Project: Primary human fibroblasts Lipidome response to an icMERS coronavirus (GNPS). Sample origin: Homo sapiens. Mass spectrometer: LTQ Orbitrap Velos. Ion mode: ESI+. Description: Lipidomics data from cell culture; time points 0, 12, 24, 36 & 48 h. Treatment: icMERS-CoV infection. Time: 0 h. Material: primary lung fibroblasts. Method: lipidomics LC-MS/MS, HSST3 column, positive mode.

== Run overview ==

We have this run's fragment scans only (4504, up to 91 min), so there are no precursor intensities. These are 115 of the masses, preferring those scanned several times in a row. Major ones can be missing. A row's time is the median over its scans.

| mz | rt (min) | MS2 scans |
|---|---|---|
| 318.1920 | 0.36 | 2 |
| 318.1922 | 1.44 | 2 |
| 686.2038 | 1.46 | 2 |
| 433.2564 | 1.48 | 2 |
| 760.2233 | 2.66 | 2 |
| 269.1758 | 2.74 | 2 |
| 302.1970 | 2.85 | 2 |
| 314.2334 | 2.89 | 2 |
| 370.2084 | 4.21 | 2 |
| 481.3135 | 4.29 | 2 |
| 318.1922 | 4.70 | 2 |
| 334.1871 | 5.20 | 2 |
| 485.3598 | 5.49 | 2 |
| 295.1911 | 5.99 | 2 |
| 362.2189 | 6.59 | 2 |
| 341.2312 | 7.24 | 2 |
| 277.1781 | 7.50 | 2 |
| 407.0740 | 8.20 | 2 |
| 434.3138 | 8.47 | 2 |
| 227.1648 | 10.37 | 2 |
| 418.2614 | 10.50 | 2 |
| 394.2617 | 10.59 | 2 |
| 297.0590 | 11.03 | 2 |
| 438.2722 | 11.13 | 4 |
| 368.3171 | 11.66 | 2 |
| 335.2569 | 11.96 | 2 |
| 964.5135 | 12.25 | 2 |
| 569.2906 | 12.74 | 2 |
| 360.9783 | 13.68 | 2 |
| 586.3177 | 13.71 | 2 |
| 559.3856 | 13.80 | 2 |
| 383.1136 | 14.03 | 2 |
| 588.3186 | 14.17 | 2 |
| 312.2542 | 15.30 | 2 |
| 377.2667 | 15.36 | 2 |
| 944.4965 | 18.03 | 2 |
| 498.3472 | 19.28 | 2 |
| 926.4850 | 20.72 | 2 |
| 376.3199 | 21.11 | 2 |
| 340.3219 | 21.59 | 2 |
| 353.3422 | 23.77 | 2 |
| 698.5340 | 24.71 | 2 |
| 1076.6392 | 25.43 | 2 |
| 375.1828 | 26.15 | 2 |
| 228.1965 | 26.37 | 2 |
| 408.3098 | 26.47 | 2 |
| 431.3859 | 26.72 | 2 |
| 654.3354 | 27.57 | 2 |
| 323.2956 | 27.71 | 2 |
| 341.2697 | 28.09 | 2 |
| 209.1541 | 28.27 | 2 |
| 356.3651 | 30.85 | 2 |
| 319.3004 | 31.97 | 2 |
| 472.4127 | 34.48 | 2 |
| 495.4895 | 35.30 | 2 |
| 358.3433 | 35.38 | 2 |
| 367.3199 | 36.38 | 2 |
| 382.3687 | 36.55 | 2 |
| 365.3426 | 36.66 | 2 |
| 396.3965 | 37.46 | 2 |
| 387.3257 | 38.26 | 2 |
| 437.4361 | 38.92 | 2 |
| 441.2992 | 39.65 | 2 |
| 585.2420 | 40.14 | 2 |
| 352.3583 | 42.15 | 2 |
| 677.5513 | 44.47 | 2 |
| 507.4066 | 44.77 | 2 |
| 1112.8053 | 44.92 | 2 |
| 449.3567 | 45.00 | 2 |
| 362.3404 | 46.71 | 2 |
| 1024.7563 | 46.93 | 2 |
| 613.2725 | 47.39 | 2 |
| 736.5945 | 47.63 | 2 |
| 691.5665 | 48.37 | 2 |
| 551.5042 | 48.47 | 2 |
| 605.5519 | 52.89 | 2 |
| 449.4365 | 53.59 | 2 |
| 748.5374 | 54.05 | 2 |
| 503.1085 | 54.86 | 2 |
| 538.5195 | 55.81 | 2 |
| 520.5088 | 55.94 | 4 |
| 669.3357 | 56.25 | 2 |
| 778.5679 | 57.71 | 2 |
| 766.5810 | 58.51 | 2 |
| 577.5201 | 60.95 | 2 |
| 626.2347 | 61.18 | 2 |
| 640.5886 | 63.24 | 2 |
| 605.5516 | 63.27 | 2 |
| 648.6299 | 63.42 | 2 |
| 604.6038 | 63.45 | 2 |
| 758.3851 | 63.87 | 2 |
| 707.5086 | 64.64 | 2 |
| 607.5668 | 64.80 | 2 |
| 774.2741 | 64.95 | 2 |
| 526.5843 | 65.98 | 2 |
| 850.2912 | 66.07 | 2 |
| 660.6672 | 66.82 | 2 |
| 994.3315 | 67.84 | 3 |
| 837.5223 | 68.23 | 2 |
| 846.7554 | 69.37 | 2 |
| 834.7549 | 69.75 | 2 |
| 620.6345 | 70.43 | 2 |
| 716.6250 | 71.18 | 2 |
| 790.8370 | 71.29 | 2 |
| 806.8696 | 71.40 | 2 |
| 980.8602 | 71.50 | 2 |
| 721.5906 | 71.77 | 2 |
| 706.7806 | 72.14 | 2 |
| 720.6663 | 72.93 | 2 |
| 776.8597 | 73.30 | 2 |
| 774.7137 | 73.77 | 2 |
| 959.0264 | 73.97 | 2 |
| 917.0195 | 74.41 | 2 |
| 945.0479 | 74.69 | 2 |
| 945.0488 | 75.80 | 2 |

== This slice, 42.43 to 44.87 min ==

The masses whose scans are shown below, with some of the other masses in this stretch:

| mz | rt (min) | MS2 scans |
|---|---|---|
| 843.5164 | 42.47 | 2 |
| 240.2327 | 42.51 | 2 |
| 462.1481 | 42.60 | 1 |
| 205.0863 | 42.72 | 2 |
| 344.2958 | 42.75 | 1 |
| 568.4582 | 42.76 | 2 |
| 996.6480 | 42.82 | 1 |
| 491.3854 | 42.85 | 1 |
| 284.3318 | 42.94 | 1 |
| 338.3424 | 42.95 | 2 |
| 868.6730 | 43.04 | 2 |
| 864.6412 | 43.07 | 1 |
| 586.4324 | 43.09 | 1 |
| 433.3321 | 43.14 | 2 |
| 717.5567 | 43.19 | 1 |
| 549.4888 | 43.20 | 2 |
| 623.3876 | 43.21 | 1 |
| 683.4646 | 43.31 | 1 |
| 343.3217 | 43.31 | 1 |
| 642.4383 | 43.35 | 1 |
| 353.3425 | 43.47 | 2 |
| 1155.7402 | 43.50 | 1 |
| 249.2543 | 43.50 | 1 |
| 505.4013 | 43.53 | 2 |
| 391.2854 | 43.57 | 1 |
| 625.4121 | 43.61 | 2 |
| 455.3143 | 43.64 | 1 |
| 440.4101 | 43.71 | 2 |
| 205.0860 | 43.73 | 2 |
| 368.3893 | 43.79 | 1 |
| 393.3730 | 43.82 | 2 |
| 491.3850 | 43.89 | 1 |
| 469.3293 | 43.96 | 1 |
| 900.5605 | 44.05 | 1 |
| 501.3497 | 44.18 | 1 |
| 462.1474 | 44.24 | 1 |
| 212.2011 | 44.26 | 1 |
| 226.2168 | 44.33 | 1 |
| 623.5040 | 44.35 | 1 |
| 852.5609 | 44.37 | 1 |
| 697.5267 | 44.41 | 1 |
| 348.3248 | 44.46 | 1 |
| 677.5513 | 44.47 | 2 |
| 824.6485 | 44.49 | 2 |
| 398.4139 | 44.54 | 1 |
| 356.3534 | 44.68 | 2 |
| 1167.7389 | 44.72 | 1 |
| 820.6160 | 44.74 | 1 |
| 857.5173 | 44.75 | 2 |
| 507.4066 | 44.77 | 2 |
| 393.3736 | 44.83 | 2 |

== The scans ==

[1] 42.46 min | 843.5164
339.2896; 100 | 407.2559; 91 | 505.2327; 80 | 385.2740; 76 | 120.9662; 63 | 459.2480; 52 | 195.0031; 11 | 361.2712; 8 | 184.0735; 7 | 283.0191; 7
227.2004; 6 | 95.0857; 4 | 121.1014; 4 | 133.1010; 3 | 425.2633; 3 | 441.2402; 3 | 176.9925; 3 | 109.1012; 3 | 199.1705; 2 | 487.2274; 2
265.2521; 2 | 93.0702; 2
Ion C46H77NaO10P+, likely [M+Na]+ of C46H77O10P; structure open. Likely class: Glycerophospholipids.
Peak assignments:
95.0857: C7H11+
195.0031: C3H9NaO6P+
227.2004: C14H27O2+
283.0191: C6H13NaO9P+
339.2896: C21H39O3+
361.2712: C21H38NaO3+

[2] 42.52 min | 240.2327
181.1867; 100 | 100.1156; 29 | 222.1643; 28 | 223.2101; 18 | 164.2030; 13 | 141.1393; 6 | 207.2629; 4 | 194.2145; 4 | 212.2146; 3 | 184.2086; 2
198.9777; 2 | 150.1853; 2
Ion formula probably C15H30NO+. This scan alone may not settle the call. Much of the strong signal is not assigned to this ion.

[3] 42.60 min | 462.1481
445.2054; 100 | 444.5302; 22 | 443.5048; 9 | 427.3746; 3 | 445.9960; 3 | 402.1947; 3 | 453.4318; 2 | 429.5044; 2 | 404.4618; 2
Ion formula probably C22H30ClNNaO4S+. This scan alone may not settle the call. Much of the strong signal is not assigned to this ion.

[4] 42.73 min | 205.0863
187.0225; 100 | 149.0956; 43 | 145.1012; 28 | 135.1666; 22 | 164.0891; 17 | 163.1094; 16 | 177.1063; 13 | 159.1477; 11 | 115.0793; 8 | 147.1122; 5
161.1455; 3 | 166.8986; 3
Ion formula C12H13O3+; adduct and structure open. This scan alone may not settle the call. Much of the strong signal is not assigned to this ion.

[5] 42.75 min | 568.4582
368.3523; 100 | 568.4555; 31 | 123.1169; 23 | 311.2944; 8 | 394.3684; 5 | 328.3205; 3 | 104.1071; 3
Ion C33H62NO6+, likely [M+H]+ of C33H61NO6; structure open.
Candidates for C33H61NO6 [M+H]+, with the chance of each:
CCCCCCCCCCCCCCCCCC(=O)OCCN1C(C)(C)CC(OC(=O)CCC(=O)O)CC1(C)C (in silico) 0.21
none of these 0.79
Peak assignments:
123.1169: C9H15+
311.2944: C20H39O2+
368.3523: C23H46NO2+
394.3684: C25H48NO2+
568.4555: precursor

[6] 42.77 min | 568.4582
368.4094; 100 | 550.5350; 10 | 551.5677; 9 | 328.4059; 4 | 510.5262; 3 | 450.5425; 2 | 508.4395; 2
Ion formula probably C33H62NO6+. This scan alone may not settle the call.

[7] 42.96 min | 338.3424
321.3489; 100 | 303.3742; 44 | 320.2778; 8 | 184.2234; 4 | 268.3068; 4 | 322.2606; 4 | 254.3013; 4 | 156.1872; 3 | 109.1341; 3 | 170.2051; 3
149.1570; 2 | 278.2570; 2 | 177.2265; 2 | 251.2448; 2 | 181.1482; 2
Ion formula C22H44NO+; adduct and structure open. This scan alone may not settle the call. Much of the strong signal is not assigned to this ion.

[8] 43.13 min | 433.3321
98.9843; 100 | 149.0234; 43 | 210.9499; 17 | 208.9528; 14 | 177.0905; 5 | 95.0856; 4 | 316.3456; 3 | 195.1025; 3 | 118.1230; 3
Ion formula probably C27H45O4+. Much of the strong signal is not assigned to this ion.

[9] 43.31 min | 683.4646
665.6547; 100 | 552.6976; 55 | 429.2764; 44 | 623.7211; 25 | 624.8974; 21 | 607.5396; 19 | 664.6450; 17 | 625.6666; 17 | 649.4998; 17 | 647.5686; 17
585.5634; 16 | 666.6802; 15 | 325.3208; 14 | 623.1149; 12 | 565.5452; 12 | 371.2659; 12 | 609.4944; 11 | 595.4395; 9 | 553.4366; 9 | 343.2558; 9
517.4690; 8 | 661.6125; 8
Ion formula C40H63N2O7+; adduct and structure open. Another ion of the same compound would help confirm this. Much of the strong signal is not assigned to this ion.

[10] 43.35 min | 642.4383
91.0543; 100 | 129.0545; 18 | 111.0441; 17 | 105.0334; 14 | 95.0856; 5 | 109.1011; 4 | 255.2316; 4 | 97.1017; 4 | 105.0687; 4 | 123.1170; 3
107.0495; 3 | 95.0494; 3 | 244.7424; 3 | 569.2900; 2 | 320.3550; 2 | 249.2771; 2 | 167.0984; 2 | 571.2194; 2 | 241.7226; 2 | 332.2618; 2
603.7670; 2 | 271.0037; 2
Ion C38H60NO7+, likely [M+NH4]+ of C38H56O7; structure open.
Candidates for C38H56O7 [M+NH4]+, with the chance of each:
CCCCCCCCCCCCCCCCCC(=O)OCC(O)C1OC(c2ccccc2)OC2COC(c3ccccc3)OC21 0.07
CC(C)CCCCCCCCCCCCCCC(=O)OCC(O)C1OC(c2ccccc2)OC2COC(c3ccccc3)OC21 0.04
none of these 0.89
Peak assignments:
91.0543: C7H7+
95.0856: C7H11+
105.0334: C7H5O+
109.1011: C8H13+
111.0441: C6H7O2+
129.0545: C6H9O3+
255.2316: C16H31O2+

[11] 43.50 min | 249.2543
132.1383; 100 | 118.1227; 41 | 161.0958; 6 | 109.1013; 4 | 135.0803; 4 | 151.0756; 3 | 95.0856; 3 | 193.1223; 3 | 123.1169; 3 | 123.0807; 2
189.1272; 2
Fragments with one fitting formula: 132.1383 C7H18NO+, 118.1227 C6H16NO+. Formula: undetermined. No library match.

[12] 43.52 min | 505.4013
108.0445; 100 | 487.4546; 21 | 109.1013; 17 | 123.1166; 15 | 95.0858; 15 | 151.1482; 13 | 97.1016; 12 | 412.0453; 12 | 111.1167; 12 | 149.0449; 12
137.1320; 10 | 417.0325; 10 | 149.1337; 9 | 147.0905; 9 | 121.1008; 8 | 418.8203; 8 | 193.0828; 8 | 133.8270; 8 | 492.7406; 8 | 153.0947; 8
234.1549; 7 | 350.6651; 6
Fragments with one fitting formula: 151.1482 C11H19+, 137.1320 C10H17+, 123.1166 C9H15+, 121.1008 C9H13+, 111.1167 C8H15+, 109.1013 C8H13+, 97.1016 C7H13+, 95.0858 C7H11+. Formula: undetermined. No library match.

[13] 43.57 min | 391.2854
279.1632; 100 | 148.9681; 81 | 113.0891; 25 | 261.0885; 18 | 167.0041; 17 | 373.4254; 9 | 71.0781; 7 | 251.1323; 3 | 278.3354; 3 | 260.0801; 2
Ion formula probably C24H39O4+. This scan alone may not settle the call. Much of the strong signal is not assigned to this ion.

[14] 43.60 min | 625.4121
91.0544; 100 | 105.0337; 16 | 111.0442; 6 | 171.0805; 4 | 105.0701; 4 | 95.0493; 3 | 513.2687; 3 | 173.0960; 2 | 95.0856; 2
Fragments with one fitting formula: 91.0544 C7H7+. Ranked ion formulas (unconfirmed): C38H57O7+ 0.29. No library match.

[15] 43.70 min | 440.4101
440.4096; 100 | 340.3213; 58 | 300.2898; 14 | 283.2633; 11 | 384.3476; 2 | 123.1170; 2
Ion C27H54NO3+, likely [M+H]+ of C27H53NO3; structure open.
Candidates for C27H53NO3 [M+H]+, with the chance of each:
CCCCCCCCCCCCCCCC(=O)OCCN1C(C)(C)CC(O)CC1(C)C (in silico) 0.20
none of these 0.80
Peak assignments:
283.2633: C18H35O2+
300.2898: C18H38NO2+
340.3213: C21H42NO2+
384.3476: C23H46NO3+ (C4H8 lost)
440.4096: precursor

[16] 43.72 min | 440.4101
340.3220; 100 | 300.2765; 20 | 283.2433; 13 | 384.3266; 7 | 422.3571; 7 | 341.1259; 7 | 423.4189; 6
Ion formula probably C27H54NO3+.
Peak assignments:
340.3220: C21H42NO2+

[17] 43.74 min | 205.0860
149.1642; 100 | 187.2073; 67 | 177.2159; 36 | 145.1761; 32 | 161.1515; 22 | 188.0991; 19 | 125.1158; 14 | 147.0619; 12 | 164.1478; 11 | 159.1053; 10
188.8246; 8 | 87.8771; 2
Ion formula probably C12H13O3+. This scan alone may not settle the call. Much of the strong signal is not assigned to this ion.

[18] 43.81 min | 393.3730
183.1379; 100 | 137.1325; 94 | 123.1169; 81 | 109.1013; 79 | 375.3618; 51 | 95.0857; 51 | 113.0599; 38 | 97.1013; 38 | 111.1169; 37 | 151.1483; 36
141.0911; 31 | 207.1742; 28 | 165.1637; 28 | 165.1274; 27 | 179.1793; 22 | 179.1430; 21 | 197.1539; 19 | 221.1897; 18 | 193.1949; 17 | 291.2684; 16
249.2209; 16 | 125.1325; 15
Ion formula probably C26H49O2+.
Peak assignments:
95.0857: C7H11+
97.1013: C7H13+
109.1013: C8H13+
111.1169: C8H15+
113.0599: C6H9O2+
123.1169: C9H15+
125.1325: C9H17+
137.1325: C10H17+
141.0911: C8H13O2+
151.1483: C11H19+
165.1274: C11H17O+
165.1637: C12H21+
179.1430: C12H19O+
179.1793: C13H23+
183.1379: C11H19O2+
193.1949: C14H25+
197.1539: C12H21O2+
207.1742: C14H23O+
221.1897: C15H25O+
249.2209: C17H29O+
291.2684: C20H35O+
375.3618: C26H47O+ (H2O lost)

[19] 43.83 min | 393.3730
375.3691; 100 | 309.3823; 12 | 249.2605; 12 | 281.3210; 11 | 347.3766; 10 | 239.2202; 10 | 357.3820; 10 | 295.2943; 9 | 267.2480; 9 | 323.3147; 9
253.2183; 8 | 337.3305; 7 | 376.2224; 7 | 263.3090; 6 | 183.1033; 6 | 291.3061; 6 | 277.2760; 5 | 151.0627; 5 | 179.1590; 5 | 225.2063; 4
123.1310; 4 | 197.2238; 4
Ion formula probably C26H49O2+. Much of the strong signal is not assigned to this ion.

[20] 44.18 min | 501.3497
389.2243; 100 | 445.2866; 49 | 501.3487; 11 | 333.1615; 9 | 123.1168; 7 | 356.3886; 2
Ion C31H50O3P+, likely [M+H]+ of C31H49O3P; structure open. Likely class: Benzene and substituted derivatives.
Peak assignments:
123.1168: C9H15+
333.1615: C19H26O3P+
389.2243: C23H34O3P+
445.2866: C27H42O3P+ (C4H8 lost)
501.3487: precursor

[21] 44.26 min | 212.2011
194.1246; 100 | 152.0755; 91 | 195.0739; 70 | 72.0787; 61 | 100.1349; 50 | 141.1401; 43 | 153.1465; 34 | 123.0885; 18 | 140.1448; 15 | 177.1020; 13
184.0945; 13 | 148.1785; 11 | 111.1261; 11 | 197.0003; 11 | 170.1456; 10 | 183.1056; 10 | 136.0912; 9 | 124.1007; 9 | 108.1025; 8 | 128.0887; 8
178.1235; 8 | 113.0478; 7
Ion formula probably C13H26NO+. Much of the strong signal is not assigned to this ion.

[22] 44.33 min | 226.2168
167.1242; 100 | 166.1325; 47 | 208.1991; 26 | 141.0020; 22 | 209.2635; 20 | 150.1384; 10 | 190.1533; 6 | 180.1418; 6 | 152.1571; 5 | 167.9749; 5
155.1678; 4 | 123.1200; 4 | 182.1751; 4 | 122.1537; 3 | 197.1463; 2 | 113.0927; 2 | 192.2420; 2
Ion formula probably C14H28NO+. This scan alone may not settle the call. Much of the strong signal is not assigned to this ion.

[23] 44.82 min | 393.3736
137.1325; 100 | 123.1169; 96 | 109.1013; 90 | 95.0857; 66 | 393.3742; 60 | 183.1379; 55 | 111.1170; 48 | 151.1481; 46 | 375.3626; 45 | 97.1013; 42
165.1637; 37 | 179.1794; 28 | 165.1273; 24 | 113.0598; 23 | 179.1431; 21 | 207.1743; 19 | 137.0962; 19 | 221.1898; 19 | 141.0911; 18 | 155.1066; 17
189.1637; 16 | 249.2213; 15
Ion formula probably C26H49O2+.
Peak assignments:
95.0857: C7H11+
97.1013: C7H13+
109.1013: C8H13+
111.1170: C8H15+
113.0598: C6H9O2+
123.1169: C9H15+
137.0962: C9H13O+
137.1325: C10H17+
141.0911: C8H13O2+
151.1481: C11H19+
155.1066: C9H15O2+
165.1273: C11H17O+
165.1637: C12H21+
179.1431: C12H19O+
179.1794: C13H23+
183.1379: C11H19O2+
189.1637: C14H21+
207.1743: C14H23O+
221.1898: C15H25O+
249.2213: C17H29O+
375.3626: C26H47O+ (H2O lost)
393.3742: precursor

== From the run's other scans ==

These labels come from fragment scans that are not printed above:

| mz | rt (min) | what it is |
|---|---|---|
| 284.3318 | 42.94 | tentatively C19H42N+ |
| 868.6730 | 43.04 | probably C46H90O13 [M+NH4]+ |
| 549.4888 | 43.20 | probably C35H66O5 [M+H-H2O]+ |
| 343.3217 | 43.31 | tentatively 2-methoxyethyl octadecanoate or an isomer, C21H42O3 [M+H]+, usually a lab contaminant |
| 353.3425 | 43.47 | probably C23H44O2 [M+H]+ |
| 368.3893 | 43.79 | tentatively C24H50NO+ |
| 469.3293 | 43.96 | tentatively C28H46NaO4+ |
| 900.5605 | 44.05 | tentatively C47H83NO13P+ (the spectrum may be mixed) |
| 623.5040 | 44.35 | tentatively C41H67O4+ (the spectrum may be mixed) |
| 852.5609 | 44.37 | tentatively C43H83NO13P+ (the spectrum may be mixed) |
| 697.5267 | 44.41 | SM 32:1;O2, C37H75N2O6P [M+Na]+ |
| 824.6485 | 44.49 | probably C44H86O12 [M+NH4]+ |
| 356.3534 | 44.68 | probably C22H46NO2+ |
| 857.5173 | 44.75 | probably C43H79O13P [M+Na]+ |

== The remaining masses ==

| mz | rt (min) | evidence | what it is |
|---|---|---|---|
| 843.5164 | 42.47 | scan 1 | probably C46H77O10P [M+Na]+ |
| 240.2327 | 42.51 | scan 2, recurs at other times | tentatively C15H30NO+ (the spectrum may be mixed) (perhaps background, or a peak's tail) |
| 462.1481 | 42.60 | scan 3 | tentatively C22H30ClNNaO4S+ (the spectrum may be mixed) |
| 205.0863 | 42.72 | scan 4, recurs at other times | probably C12H13O3+ (the spectrum may be mixed) (perhaps background, or a peak's tail) |
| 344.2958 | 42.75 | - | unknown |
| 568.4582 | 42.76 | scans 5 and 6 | probably C33H61NO6 [M+H]+ |
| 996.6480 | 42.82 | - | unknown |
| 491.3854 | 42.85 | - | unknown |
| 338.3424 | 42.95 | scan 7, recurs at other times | probably C22H44NO+ (the spectrum may be mixed) (perhaps background, or a peak's tail) |
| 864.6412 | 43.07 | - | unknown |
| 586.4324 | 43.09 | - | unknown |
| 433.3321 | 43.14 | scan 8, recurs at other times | tentatively C27H45O4+ (the spectrum may be mixed) (perhaps background, or a peak's tail) |
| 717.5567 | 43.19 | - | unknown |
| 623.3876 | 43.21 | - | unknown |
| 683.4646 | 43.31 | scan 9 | probably C40H63N2O7+ (the spectrum may be mixed) |
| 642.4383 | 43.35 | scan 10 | probably C38H56O7 [M+NH4]+ |
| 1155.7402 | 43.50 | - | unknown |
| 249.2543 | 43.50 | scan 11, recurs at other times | unknown (perhaps background, or a peak's tail) |
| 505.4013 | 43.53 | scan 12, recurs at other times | unknown (perhaps background, or a peak's tail) |
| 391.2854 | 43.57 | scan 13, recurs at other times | tentatively C24H39O4+ (the spectrum may be mixed) (perhaps background, or a peak's tail) |
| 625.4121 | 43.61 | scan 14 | unknown |
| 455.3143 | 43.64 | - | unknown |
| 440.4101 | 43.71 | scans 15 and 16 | probably C27H53NO3 [M+H]+ |
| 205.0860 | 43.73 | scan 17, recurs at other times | tentatively C12H13O3+ (the spectrum may be mixed) (perhaps background, or a peak's tail) |
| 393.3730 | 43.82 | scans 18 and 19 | tentatively C26H49O2+ |
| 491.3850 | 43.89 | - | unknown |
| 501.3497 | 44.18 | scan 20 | probably C31H49O3P [M+H]+ |
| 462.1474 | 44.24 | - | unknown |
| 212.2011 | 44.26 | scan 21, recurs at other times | tentatively C13H26NO+ (the spectrum may be mixed) (perhaps background, or a peak's tail) |
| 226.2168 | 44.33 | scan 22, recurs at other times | tentatively C14H28NO+ (the spectrum may be mixed) (perhaps background, or a peak's tail) |
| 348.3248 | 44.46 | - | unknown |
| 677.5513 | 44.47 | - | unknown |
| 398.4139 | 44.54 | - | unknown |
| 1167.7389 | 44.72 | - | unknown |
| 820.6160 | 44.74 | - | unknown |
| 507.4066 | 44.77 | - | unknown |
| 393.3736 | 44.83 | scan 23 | tentatively C26H49O2+ |